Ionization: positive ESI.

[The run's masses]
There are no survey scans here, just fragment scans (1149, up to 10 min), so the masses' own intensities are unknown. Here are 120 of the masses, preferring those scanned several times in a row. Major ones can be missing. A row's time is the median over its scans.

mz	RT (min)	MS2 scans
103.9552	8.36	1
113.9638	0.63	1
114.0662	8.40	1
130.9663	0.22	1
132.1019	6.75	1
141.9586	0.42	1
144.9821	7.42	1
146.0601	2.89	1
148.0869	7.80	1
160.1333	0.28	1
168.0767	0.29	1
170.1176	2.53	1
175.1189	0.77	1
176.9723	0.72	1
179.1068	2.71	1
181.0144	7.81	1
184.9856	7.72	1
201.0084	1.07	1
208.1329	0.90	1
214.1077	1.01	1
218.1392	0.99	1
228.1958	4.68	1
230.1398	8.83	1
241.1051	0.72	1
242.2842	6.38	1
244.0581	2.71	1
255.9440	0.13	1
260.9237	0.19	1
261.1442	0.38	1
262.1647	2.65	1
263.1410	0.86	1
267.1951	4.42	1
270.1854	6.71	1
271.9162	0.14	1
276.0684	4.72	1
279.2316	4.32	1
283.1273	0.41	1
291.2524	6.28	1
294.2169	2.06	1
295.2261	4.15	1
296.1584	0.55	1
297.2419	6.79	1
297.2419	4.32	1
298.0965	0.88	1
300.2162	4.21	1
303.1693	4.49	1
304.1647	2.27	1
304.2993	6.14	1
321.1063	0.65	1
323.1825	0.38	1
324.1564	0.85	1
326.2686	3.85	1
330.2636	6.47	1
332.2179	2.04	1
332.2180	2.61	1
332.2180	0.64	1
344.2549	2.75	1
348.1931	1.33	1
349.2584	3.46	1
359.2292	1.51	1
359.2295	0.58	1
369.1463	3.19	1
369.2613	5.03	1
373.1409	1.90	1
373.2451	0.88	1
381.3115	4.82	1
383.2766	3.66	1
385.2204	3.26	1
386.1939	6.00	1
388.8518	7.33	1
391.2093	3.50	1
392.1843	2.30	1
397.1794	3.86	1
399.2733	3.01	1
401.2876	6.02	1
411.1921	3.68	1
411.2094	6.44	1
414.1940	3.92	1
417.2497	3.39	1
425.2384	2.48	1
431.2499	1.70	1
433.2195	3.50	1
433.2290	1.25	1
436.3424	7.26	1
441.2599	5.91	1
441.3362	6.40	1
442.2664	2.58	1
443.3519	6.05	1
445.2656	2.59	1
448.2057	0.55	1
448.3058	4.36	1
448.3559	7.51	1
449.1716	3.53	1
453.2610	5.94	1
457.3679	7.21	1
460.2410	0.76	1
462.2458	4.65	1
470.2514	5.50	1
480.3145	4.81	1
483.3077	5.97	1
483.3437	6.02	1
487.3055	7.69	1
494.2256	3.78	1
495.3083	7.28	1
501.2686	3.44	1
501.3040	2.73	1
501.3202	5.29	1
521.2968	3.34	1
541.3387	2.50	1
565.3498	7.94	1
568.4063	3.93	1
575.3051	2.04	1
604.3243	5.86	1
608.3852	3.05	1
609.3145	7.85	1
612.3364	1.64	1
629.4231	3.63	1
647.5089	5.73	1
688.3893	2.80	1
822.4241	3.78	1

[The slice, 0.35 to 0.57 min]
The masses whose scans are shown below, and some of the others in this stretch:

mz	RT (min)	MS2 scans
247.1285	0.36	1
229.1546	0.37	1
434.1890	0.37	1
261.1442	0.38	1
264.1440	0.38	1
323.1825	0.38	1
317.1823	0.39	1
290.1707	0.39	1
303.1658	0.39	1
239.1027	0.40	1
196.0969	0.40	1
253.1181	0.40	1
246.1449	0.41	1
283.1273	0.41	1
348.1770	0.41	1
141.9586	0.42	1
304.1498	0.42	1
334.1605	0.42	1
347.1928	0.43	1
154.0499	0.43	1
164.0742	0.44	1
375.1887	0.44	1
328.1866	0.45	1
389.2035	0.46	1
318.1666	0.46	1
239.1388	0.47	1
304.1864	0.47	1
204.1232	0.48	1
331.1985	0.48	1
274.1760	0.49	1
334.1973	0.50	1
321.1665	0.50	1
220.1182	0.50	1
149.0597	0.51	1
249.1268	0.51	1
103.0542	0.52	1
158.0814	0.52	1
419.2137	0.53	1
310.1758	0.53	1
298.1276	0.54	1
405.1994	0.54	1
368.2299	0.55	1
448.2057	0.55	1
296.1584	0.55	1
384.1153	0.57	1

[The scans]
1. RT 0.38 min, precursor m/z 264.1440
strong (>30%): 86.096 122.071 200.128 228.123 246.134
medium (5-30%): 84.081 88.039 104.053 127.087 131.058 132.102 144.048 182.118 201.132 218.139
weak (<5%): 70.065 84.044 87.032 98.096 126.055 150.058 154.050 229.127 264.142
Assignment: Likely formula C11H21NO6 ([M+H]+, ion C11H22NO6+). (p = 0.97).
Candidates for C11H21NO6 [M+H]+, with the chance of each: CC(C)CC(NCC(=O)C(O)C(O)CO)C(=O)O: 19% | CC(C)CC(NCC1(O)OCC(O)C1O)C(=O)O (in silico): 6% | none of these: 75%
Peak assignments: 70.065: C4H8N+ | 84.044: C4H6NO+ | 84.081: C5H10N+ | 86.096: C5H12N+ | 88.039: C3H6NO2+ | 98.096: C6H12N+ | 126.055: C6H8NO2+ | 132.102: C6H14NO2+ | 182.118: C10H16NO2+ | 200.128: C10H18NO3+ (CH2O2 + H2O lost) | 218.139: C10H20NO4+ (CH2O2 lost) | 228.123: C11H18NO4+ (2 H2O lost) | 246.134: C11H20NO5+ (H2O lost) | 264.142: C11H22NO6+ precursor

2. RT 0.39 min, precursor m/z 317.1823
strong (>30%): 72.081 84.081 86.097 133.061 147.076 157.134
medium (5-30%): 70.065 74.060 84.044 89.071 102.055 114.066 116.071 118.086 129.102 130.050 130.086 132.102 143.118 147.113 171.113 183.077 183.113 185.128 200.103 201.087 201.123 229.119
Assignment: Likely formula C13H24N4O5 ([M+H]+, ion C13H25N4O5+). (p = 0.97).
Peak assignments: 70.065: C4H8N+ | 72.081: C4H10N+ | 74.060: C3H8NO+ | 84.044: C4H6NO+ | 84.081: C5H10N+ | 86.097: C5H12N+ | 89.071: C3H9N2O+ | 102.055: C4H8NO2+ | 114.066: C4H8N3O+ | 116.071: C5H10NO2+ | 118.086: C5H12NO2+ | 129.102: C6H13N2O+ | 130.050: C5H8NO3+ | 130.086: C6H12NO2+ | 132.102: C6H14NO2+ | 133.061: C4H9N2O3+ | 143.118: C7H15N2O+ | 147.076: C5H11N2O3+ | 147.113: C6H15N2O2+ | 157.134: C8H17N2O+ | 171.113: C8H15N2O2+ | 183.077: C8H11N2O3+ | 183.113: C9H15N2O2+ | 185.128: C9H17N2O2+ | 200.103: C8H14N3O3+ | 201.087: C8H13N2O4+ | 201.123: C9H17N2O3+ | 229.119: C10H17N2O4+ (C3H8N2O lost)

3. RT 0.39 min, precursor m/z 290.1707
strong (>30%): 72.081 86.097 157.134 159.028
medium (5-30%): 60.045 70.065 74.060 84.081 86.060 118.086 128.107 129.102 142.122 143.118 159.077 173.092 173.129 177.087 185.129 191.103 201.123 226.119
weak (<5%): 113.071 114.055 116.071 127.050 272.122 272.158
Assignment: Likely formula C12H23N3O5 ([M+H]+, ion C12H24N3O5+). (p = 0.97).
Candidates for C12H23N3O5 [M+H]+, with the chance of each: Leu-Ala-Ser, CC(C)CC(N)C(=O)NC(C)C(=O)NC(CO)C(=O)O: 15% | none of these: 85%
Peak assignments: 60.045: C2H6NO+ | 70.065: C4H8N+ | 72.081: C4H10N+ | 74.060: C3H8NO+ | 84.081: C5H10N+ | 86.060: C4H8NO+ | 86.097: C5H12N+ | 113.071: C5H9N2O+ | 114.055: C5H8NO2+ | 116.071: C5H10NO2+ | 118.086: C5H12NO2+ | 127.050: C5H7N2O2+ | 128.107: C7H14NO+ | 129.102: C6H13N2O+ | 142.122: C8H16NO+ | 143.118: C7H15N2O+ | 157.134: C8H17N2O+ | 159.028: C4H5N3O4+• | 159.077: C6H11N2O3+ | 173.092: C7H13N2O3+ | 173.129: C8H17N2O2+ | 177.087: C6H13N2O4+ | 185.129: C9H17N2O2+ | 191.103: C7H15N2O4+ (C5H9NO lost) | 201.123: C9H17N2O3+ (C3H7NO2 lost) | 226.119: C10H16N3O3+

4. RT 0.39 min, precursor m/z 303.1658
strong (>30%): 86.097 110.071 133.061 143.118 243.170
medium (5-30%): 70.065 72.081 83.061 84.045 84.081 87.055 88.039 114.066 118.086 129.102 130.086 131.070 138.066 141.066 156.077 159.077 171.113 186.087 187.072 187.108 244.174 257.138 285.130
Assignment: Likely formula C12H22N4O5 ([M+H]+, ion C12H23N4O5+). (p = 0.94). Likely class: Polypeptides.
Peak assignments: 70.065: C4H8N+ | 72.081: C4H10N+ | 83.061: C4H7N2+ | 84.045: C4H6NO+ | 84.081: C5H10N+ | 86.097: C5H12N+ | 87.055: C3H7N2O+ | 88.039: C3H6NO2+ | 110.071: C5H8N3+ | 114.066: C4H8N3O+ | 118.086: C5H12NO2+ | 129.102: C6H13N2O+ | 130.086: C6H12NO2+ | 131.070: C6H11O3+ | 133.061: C4H9N2O3+ | 138.066: C6H8N3O+ | 141.066: C6H9N2O2+ | 143.118: C7H15N2O+ | 156.077: C6H10N3O2+ | 159.077: C6H11N2O3+ | 171.113: C8H15N2O2+ | 186.087: C7H12N3O3+ | 187.072: C7H11N2O4+ | 187.108: C8H15N2O3+

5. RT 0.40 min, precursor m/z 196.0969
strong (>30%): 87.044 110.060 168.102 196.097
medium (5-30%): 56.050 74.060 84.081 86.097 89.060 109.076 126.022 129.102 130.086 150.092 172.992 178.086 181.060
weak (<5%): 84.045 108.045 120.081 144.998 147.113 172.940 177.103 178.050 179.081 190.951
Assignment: Likely formula C10H13NO3 ([M+H]+, ion C10H14NO3+). (p = 0.83).
Peak assignments: 56.050: C3H6N+ | 74.060: C3H8NO+ | 84.045: C4H6NO+ | 84.081: C5H10N+ | 87.044: C4H7O2+ | 89.060: C4H9O2+ | 108.045: C6H6NO+ (C4H8O2 lost) | 110.060: C6H8NO+ (C4H6O2 lost) | 120.081: C8H10N+ (C2H4O3 lost) | 130.086: C6H12NO2+ (C4H2O lost) | 150.092: C9H12NO+ (CH2O2 lost) | 168.102: C9H14NO2+ (CO lost) | 178.086: C10H12NO2+ (H2O lost) | 196.097: C10H14NO3+ precursor

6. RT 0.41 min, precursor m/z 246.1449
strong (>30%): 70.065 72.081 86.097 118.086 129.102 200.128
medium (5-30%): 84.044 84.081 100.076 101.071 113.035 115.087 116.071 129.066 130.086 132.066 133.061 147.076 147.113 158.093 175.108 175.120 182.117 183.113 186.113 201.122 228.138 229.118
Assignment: Likely formula C10H19N3O4 ([M+H]+, ion C10H20N3O4+). (p = 0.97).
Candidates for C10H19N3O4 [M+H]+, with the chance of each: Ala-Gly-Val, CC(N)C(=O)NCC(=O)NC(C(=O)O)C(C)C: 16% | none of these: 84%
Peak assignments: 70.065: C4H8N+ | 72.081: C4H10N+ | 84.044: C4H6NO+ | 84.081: C5H10N+ | 86.097: C5H12N+ | 100.076: C5H10NO+ | 101.071: C4H9N2O+ | 113.035: C4H5N2O2+ | 115.087: C5H11N2O+ | 116.071: C5H10NO2+ | 118.086: C5H12NO2+ | 129.066: C5H9N2O2+ | 129.102: C6H13N2O+ | 130.086: C6H12NO2+ | 132.066: C5H10NO3+ | 133.061: C4H9N2O3+ | 147.076: C5H11N2O3+ (C5H9NO lost) | 147.113: C6H15N2O2+ (C4H5NO2 lost) | 158.093: C6H12N3O2+ (C4H8O2 lost) | 175.108: C7H15N2O3+ (C3H5NO lost) | 183.113: C9H15N2O2+ (CH5NO2 lost) | 186.113: C9H16NO3+ (CH4N2O lost) | 229.118: C10H17N2O4+ (NH3 lost)

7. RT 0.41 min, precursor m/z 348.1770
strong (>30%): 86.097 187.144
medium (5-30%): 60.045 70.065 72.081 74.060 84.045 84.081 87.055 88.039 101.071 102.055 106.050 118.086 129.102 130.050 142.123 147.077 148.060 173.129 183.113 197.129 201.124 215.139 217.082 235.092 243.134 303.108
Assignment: Likely formula C14H25N3O7 ([M+H]+, ion C14H26N3O7+). (p = 0.97).
Candidates for C14H25N3O7 [M+H]+, with the chance of each: Ile-Thr-Asp, CCC(C)C(N)C(=O)NC(C(=O)NC(CC(=O)O)C(=O)O)C(C)O: 10% | Leu-Thr-Asp, CC(C)CC(N)C(=O)NC(C(=O)NC(CC(=O)O)C(=O)O)C(C)O: 7% | none of these: 83%
Peak assignments: 60.045: C2H6NO+ | 70.065: C4H8N+ | 72.081: C4H10N+ | 74.060: C3H8NO+ | 84.045: C4H6NO+ | 84.081: C5H10N+ | 86.097: C5H12N+ | 87.055: C3H7N2O+ | 88.039: C3H6NO2+ | 101.071: C4H9N2O+ | 102.055: C4H8NO2+ | 106.050: C3H8NO3+ | 118.086: C5H12NO2+ | 129.102: C6H13N2O+ | 130.050: C5H8NO3+ | 142.123: C8H16NO+ | 147.077: C5H11N2O3+ | 148.060: C5H10NO4+ | 173.129: C8H17N2O2+ | 183.113: C9H15N2O2+ | 187.144: C9H19N2O2+ | 197.129: C10H17N2O2+ | 201.124: C9H17N2O3+ | 215.139: C10H19N2O3+ | 217.082: C8H13N2O5+ | 243.134: C11H19N2O4+

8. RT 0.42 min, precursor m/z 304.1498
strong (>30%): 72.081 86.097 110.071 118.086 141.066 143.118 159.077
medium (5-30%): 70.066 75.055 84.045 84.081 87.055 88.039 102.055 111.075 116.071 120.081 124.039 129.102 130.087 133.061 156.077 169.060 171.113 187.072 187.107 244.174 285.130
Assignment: Likely formula C12H21N3O6 ([M+H]+, ion C12H22N3O6+). (p = 0.96).
Candidates for C12H21N3O6 [M+H]+, with the chance of each: Gly-Ile-Asp, CCC(C)C(NC(=O)CN)C(=O)NC(CC(=O)O)C(=O)O: 9% | Gly-Leu-Asp, CC(C)CC(NC(=O)CN)C(=O)NC(CC(=O)O)C(=O)O: 4% | none of these: 87%
Peak assignments: 70.066: C4H8N+ | 72.081: C4H10N+ | 75.055: C2H7N2O+ | 84.045: C4H6NO+ | 84.081: C5H10N+ | 86.097: C5H12N+ | 87.055: C3H7N2O+ | 88.039: C3H6NO2+ | 102.055: C4H8NO2+ | 110.071: C5H8N3+ | 116.071: C5H10NO2+ | 118.086: C5H12NO2+ | 120.081: C8H10N+ | 124.039: C6H6NO2+ | 129.102: C6H13N2O+ | 130.087: C6H12NO2+ | 133.061: C4H9N2O3+ | 141.066: C6H9N2O2+ | 143.118: C7H15N2O+ | 156.077: C6H10N3O2+ | 159.077: C6H11N2O3+ | 169.060: C7H9N2O3+ | 171.113: C8H15N2O2+ | 187.072: C7H11N2O4+ | 187.107: C8H15N2O3+

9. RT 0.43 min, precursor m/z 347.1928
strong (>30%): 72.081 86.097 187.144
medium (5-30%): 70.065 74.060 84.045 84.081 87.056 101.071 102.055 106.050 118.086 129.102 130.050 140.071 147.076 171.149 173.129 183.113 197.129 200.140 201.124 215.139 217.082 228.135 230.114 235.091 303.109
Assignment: Likely formula C14H26N4O6 ([M+H]+, ion C14H27N4O6+). (p = 0.97).
Peak assignments: 70.065: C4H8N+ | 72.081: C4H10N+ | 74.060: C3H8NO+ | 84.045: C4H6NO+ | 84.081: C5H10N+ | 86.097: C5H12N+ | 87.056: C3H7N2O+ | 101.071: C4H9N2O+ | 102.055: C4H8NO2+ | 106.050: C3H8NO3+ | 118.086: C5H12NO2+ | 129.102: C6H13N2O+ | 130.050: C5H8NO3+ | 140.071: C7H10NO2+ | 147.076: C5H11N2O3+ | 171.149: C9H19N2O+ | 173.129: C8H17N2O2+ | 183.113: C9H15N2O2+ | 187.144: C9H19N2O2+ | 197.129: C10H17N2O2+ | 200.140: C9H18N3O2+ | 201.124: C9H17N2O3+ | 215.139: C10H19N2O3+ | 217.082: C8H13N2O5+ | 228.135: C10H18N3O3+ | 230.114: C9H16N3O4+

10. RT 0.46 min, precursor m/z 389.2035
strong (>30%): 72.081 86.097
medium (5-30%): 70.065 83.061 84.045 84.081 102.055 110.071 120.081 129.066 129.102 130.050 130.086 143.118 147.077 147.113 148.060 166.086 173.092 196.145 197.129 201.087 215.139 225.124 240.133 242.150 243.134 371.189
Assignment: Likely formula C16H28N4O7 ([M+H]+, ion C16H29N4O7+). (p = 0.95).
Peak assignments: 70.065: C4H8N+ | 72.081: C4H10N+ | 83.061: C4H7N2+ | 84.045: C4H6NO+ | 84.081: C5H10N+ | 86.097: C5H12N+ | 102.055: C4H8NO2+ | 110.071: C5H8N3+ | 120.081: C8H10N+ | 129.066: C5H9N2O2+ | 129.102: C6H13N2O+ | 130.050: C5H8NO3+ | 130.086: C6H12NO2+ | 143.118: C7H15N2O+ | 147.077: C5H11N2O3+ | 147.113: C6H15N2O2+ | 148.060: C5H10NO4+ | 166.086: C9H12NO2+ | 173.092: C7H13N2O3+ | 196.145: C10H18N3O+ | 197.129: C10H17N2O2+ | 201.087: C8H13N2O4+ | 215.139: C10H19N2O3+ | 225.124: C11H17N2O3+ | 242.150: C11H20N3O3+ | 243.134: C11H19N2O4+

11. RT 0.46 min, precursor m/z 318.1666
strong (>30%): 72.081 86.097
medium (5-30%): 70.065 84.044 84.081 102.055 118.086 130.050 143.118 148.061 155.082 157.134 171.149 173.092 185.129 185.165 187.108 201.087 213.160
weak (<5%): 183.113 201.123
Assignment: Likely formula C13H23N3O6 ([M+H]+, ion C13H24N3O6+). (p = 0.97).
Candidates for C13H23N3O6 [M+H]+, with the chance of each: Ala-Val-Glu, CC(N)C(=O)NC(C(=O)NC(CCC(=O)O)C(=O)O)C(C)C: 9% | Val-Ala-Glu, CC(NC(=O)C(N)C(C)C)C(=O)NC(CCC(=O)O)C(=O)O: 7% | Gly-Ile-Glu, CCC(C)C(NC(=O)CN)C(=O)NC(CCC(=O)O)C(=O)O: 3% | none of these: 81%
Peak assignments: 70.065: C4H8N+ | 72.081: C4H10N+ | 84.044: C4H6NO+ | 84.081: C5H10N+ | 86.097: C5H12N+ | 102.055: C4H8NO2+ | 118.086: C5H12NO2+ | 130.050: C5H8NO3+ | 143.118: C7H15N2O+ | 148.061: C5H10NO4+ | 155.082: C7H11N2O2+ | 157.134: C8H17N2O+ | 171.149: C9H19N2O+ | 173.092: C7H13N2O3+ | 183.113: C9H15N2O2+ | 185.129: C9H17N2O2+ | 185.165: C10H21N2O+ | 187.108: C8H15N2O3+ | 201.087: C8H13N2O4+ | 201.123: C9H17N2O3+ | 213.160: C11H21N2O2+

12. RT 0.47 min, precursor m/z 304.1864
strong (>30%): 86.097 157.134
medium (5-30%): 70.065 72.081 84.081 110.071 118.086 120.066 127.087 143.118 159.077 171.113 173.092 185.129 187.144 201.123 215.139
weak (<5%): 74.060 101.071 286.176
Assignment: Likely formula C13H25N3O5 ([M+H]+, ion C13H26N3O5+). (p = 1.00).
Candidates for C13H25N3O5 [M+H]+, with the chance of each: Ile-Ala-Thr, CCC(C)C(N)C(=O)NC(C)C(=O)NC(C(=O)O)C(C)O: 24% | Leu-Ala-Thr, CC(C)CC(N)C(=O)NC(C)C(=O)NC(C(=O)O)C(C)O: 6% | none of these: 70%
Peak assignments: 70.065: C4H8N+ | 72.081: C4H10N+ | 74.060: C3H8NO+ | 84.081: C5H10N+ | 86.097: C5H12N+ | 101.071: C4H9N2O+ | 110.071: C5H8N3+ | 118.086: C5H12NO2+ | 120.066: C4H10NO3+ | 127.087: C6H11N2O+ | 143.118: C7H15N2O+ | 157.134: C8H17N2O+ | 159.077: C6H11N2O3+ | 171.113: C8H15N2O2+ | 173.092: C7H13N2O3+ | 185.129: C9H17N2O2+ | 187.144: C9H19N2O2+ | 201.123: C9H17N2O3+ | 215.139: C10H19N2O3+ (C3H7NO2 lost) | 286.176: C13H24N3O4+ (H2O lost)

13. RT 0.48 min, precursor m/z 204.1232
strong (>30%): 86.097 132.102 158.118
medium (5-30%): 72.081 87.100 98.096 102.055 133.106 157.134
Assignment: Ion formula C9H18NO4+; adduct and structure open. (p = 1.00).
Peak assignments: 72.081: C4H10N+ | 86.097: C5H12N+ | 98.096: C6H12N+ | 102.055: C4H8NO2+ | 132.102: C6H14NO2+ (C3H4O2 lost) | 158.118: C8H16NO2+ (CH2O2 lost)

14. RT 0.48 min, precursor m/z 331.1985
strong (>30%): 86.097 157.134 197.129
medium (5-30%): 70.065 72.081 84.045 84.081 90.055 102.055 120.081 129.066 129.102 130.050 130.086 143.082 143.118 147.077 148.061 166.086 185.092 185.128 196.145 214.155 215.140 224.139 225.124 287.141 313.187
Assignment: Likely formula C14H26N4O5 ([M+H]+, ion C14H27N4O5+). (p = 0.99).
Candidates for C14H26N4O5 [M+H]+, with the chance of each: Gln-Leu-Ala, CC(C)CC(NC(=O)C(N)CCC(N)=O)C(=O)NC(C)C(=O)O: 12% | Gln-Ile-Ala, CCC(C)C(NC(=O)C(N)CCC(N)=O)C(=O)NC(C)C(=O)O: 5% | none of these: 83%
Peak assignments: 70.065: C4H8N+ | 72.081: C4H10N+ | 84.045: C4H6NO+ | 84.081: C5H10N+ | 86.097: C5H12N+ | 90.055: C3H8NO2+ | 102.055: C4H8NO2+ | 120.081: C8H10N+ | 129.066: C5H9N2O2+ | 129.102: C6H13N2O+ | 130.050: C5H8NO3+ | 130.086: C6H12NO2+ | 143.082: C6H11N2O2+ | 143.118: C7H15N2O+ | 147.077: C5H11N2O3+ | 148.061: C5H10NO4+ | 157.134: C8H17N2O+ | 166.086: C9H12NO2+ | 185.092: C8H13N2O3+ | 185.128: C9H17N2O2+ | 196.145: C10H18N3O+ | 197.129: C10H17N2O2+ | 214.155: C10H20N3O2+ | 215.140: C10H19N2O3+ | 224.139: C11H18N3O2+ | 225.124: C11H17N2O3+ | 313.187: C14H25N4O4+ (H2O lost)

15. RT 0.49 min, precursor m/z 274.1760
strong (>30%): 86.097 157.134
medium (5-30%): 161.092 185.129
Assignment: Likely formula C12H23N3O4 ([M+H]+, ion C12H24N3O4+). (p = 0.98).
Candidates for C12H23N3O4 [M+H]+, with the chance of each: Ile-Ala-Ala, CCC(C)C(N)C(=O)NC(C)C(=O)NC(C)C(=O)O: 15% | Leu-Ala-Ala, CC(C)CC(N)C(=O)NC(C)C(=O)NC(C)C(=O)O: 11% | none of these: 74%
Peak assignments: 86.097: C5H12N+ | 157.134: C8H17N2O+ | 161.092: C6H13N2O3+ | 185.129: C9H17N2O2+ (C3H7NO2 lost)

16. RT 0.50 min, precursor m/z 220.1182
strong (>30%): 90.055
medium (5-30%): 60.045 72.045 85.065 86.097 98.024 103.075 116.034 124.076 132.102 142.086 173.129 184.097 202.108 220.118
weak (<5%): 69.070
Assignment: [M+H]+ of pantothenic acid (C9H17NO5); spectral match. CC(C)(CO)C(O)C(=O)NCCC(=O)O No standard was run, so an isomer is possible.
Peak assignments: 69.070: C5H9+ | 72.045: C3H6NO+ | 85.065: C5H9O+ | 86.097: C5H12N+ | 90.055: C3H8NO2+ | 98.024: C4H4NO2+ | 103.075: C5H11O2+ (piece *C(O)C(C)(C)CO) | 116.034: C4H6NO3+ (piece *C(=O)NCCC(=O)O) | 124.076: C7H10NO+ | 142.086: C7H12NO2+ (C2H6O3 lost) | 184.097: C9H14NO3+ (2 H2O lost) | 202.108: C9H16NO4+ (H2O lost) | 220.118: C9H18NO5+ precursor

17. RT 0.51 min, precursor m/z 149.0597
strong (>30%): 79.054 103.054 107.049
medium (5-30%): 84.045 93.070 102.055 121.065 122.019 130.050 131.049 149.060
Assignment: Ion formula C9H9O2+; adduct and structure open. May be an in-source fragment. (p = 1.00).
Peak assignments: 79.054: C6H7+ (C3H2O2 lost) | 93.070: C7H9+ (C2O2 lost) | 103.054: C8H7+ (CH2O2 lost) | 107.049: C7H7O+ (C2H2O lost) | 121.065: C8H9O+ (CO lost) | 131.049: C9H7O+ (H2O lost) | 149.060: C9H9O2+ precursor

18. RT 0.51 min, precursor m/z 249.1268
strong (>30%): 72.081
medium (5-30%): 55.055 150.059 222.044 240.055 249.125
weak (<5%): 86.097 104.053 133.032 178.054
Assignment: [M+H]+ of C10H20N2O3S; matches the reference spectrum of CSCCC(NC(=O)C(N)C(C)C)C(=O)O.
Peak assignments: 55.055: C4H7+ | 72.081: C4H10N+ valine immonium | 86.097: C5H12N+ | 104.053: C4H10NS+ | 133.032: C5H9O2S+ (piece *C(CCSC)C(=O)O) | 150.059: C5H12NO2S+ (piece *NC(CCSC)C(=O)O) | 249.125: C10H21N2O3S+ precursor

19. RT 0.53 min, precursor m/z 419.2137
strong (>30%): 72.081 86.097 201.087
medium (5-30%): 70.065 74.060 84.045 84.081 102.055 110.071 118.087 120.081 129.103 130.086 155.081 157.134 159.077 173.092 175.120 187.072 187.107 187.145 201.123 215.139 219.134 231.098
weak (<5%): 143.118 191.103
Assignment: Likely formula C17H30N4O8 ([M+H]+, ion C17H31N4O8+). (p = 0.94).
Peak assignments: 70.065: C4H8N+ | 72.081: C4H10N+ | 74.060: C3H8NO+ | 84.045: C4H6NO+ | 84.081: C5H10N+ | 86.097: C5H12N+ | 102.055: C4H8NO2+ | 110.071: C5H8N3+ | 118.087: C5H12NO2+ | 120.081: C8H10N+ | 129.103: C6H13N2O+ | 130.086: C6H12NO2+ | 143.118: C7H15N2O+ | 155.081: C7H11N2O2+ | 157.134: C8H17N2O+ | 159.077: C6H11N2O3+ | 173.092: C7H13N2O3+ | 175.120: C6H15N4O2+ | 187.072: C7H11N2O4+ | 187.107: C8H15N2O3+ | 187.145: C9H19N2O2+ | 191.103: C7H15N2O4+ | 201.087: C8H13N2O4+ | 201.123: C9H17N2O3+ | 215.139: C10H19N2O3+ | 219.134: C9H19N2O4+ | 231.098: C9H15N2O5+

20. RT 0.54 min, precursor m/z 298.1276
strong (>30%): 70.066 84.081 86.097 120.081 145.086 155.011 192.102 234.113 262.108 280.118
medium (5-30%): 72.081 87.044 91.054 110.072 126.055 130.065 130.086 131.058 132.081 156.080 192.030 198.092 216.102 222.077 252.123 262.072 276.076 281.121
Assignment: Likely formula C14H19NO6 ([M+H]+, ion C14H20NO6+). (p = 0.95).
Candidates for C14H19NO6 [M+H]+, with the chance of each: O=C(O)C(Cc1ccccc1)NCC1(O)OCC(O)C1O: 15% | O=C(O)C(Cc1ccccc1)NCC(=O)C(O)C(O)CO: 13% | none of these: 72%
Peak assignments: 70.066: C4H8N+ | 72.081: C4H10N+ | 84.081: C5H10N+ | 86.097: C5H12N+ | 87.044: C4H7O2+ | 91.054: C7H7+ | 120.081: C8H10N+ | 126.055: C6H8NO2+ | 130.065: C9H8N+ | 130.086: C6H12NO2+ | 132.081: C9H10N+ | 145.086: C7H13O3+ | 192.102: C11H14NO2+ | 198.092: C13H12NO+ | 216.102: C13H14NO2+ | 222.077: C11H12NO4+ (C3H8O2 lost) | 234.113: C13H16NO3+ (CH2O2 + H2O lost) | 252.123: C13H18NO4+ (CH2O2 lost) | 262.108: C14H16NO4+ (2 H2O lost) | 280.118: C14H18NO5+ (H2O lost)

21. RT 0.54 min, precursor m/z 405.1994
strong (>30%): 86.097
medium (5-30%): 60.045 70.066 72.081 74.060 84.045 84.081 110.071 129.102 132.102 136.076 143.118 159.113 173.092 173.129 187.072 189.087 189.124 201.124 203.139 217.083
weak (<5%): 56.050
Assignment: Likely formula C16H28N4O8 ([M+H]+, ion C16H29N4O8+). (p = 0.90).
Peak assignments: 56.050: C3H6N+ | 60.045: C2H6NO+ | 70.066: C4H8N+ | 72.081: C4H10N+ | 74.060: C3H8NO+ | 84.045: C4H6NO+ | 84.081: C5H10N+ | 86.097: C5H12N+ | 110.071: C5H8N3+ | 129.102: C6H13N2O+ | 132.102: C6H14NO2+ | 136.076: C8H10NO+ | 143.118: C7H15N2O+ | 159.113: C7H15N2O2+ | 173.092: C7H13N2O3+ | 173.129: C8H17N2O2+ | 187.072: C7H11N2O4+ | 189.087: C7H13N2O4+ | 189.124: C8H17N2O3+ | 201.124: C9H17N2O3+ | 203.139: C9H19N2O3+ | 217.083: C8H13N2O5+

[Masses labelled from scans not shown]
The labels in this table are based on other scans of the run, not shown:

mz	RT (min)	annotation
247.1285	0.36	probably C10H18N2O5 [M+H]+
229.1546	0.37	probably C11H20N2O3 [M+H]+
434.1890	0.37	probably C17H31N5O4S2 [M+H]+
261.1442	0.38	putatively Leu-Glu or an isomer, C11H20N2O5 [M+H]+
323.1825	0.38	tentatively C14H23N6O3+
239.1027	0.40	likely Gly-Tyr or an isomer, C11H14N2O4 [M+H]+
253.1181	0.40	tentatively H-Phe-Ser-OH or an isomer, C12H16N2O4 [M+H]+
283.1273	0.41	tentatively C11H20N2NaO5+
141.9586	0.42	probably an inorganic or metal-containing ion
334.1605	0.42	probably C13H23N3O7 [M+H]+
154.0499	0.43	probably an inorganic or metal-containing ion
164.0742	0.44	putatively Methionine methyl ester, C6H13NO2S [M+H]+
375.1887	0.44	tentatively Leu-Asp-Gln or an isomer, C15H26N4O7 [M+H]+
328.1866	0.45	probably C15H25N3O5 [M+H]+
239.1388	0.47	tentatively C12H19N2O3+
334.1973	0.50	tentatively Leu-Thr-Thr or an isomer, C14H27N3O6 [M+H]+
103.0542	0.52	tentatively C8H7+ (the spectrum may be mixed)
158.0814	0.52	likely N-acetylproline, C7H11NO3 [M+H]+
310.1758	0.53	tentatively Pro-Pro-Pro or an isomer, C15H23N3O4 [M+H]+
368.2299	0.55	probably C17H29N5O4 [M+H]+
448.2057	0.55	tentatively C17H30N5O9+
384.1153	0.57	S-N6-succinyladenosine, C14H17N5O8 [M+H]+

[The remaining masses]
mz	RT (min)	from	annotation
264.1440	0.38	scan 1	probably C11H21NO6 [M+H]+
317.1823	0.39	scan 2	probably C13H24N4O5 [M+H]+
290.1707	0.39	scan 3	probably C12H23N3O5 [M+H]+
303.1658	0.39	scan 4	probably C12H22N4O5 [M+H]+
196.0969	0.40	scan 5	probably C10H13NO3 [M+H]+
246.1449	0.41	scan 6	probably C10H19N3O4 [M+H]+
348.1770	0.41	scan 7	probably C14H25N3O7 [M+H]+
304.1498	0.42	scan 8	probably C12H21N3O6 [M+H]+
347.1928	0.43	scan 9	probably C14H26N4O6 [M+H]+
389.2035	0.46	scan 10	probably C16H28N4O7 [M+H]+
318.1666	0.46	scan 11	probably C13H23N3O6 [M+H]+
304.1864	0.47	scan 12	probably C13H25N3O5 [M+H]+
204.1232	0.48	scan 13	C9H18NO4+
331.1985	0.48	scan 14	probably C14H26N4O5 [M+H]+
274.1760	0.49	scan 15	probably C12H23N3O4 [M+H]+
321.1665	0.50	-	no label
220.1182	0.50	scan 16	putatively pantothenic acid, C9H17NO5 [M+H]+
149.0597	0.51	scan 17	C9H9O2+
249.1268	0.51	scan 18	putatively CSCCC(NC(=O)C(N)C(C)C)C(=O)O, C10H20N2O3S [M+H]+
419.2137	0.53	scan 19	probably C17H30N4O8 [M+H]+
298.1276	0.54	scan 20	probably C14H19NO6 [M+H]+
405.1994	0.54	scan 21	probably C16H28N4O8 [M+H]+
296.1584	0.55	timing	probably [M+Na]+ of the molecule that gives 274.1760 (C12H23N3O4)

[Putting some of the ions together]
- At 0.49 min, 2 masses probably come from one molecule, C12H23N3O4: 274.1760 [M+H]+ and 296.1584 [M+Na]+.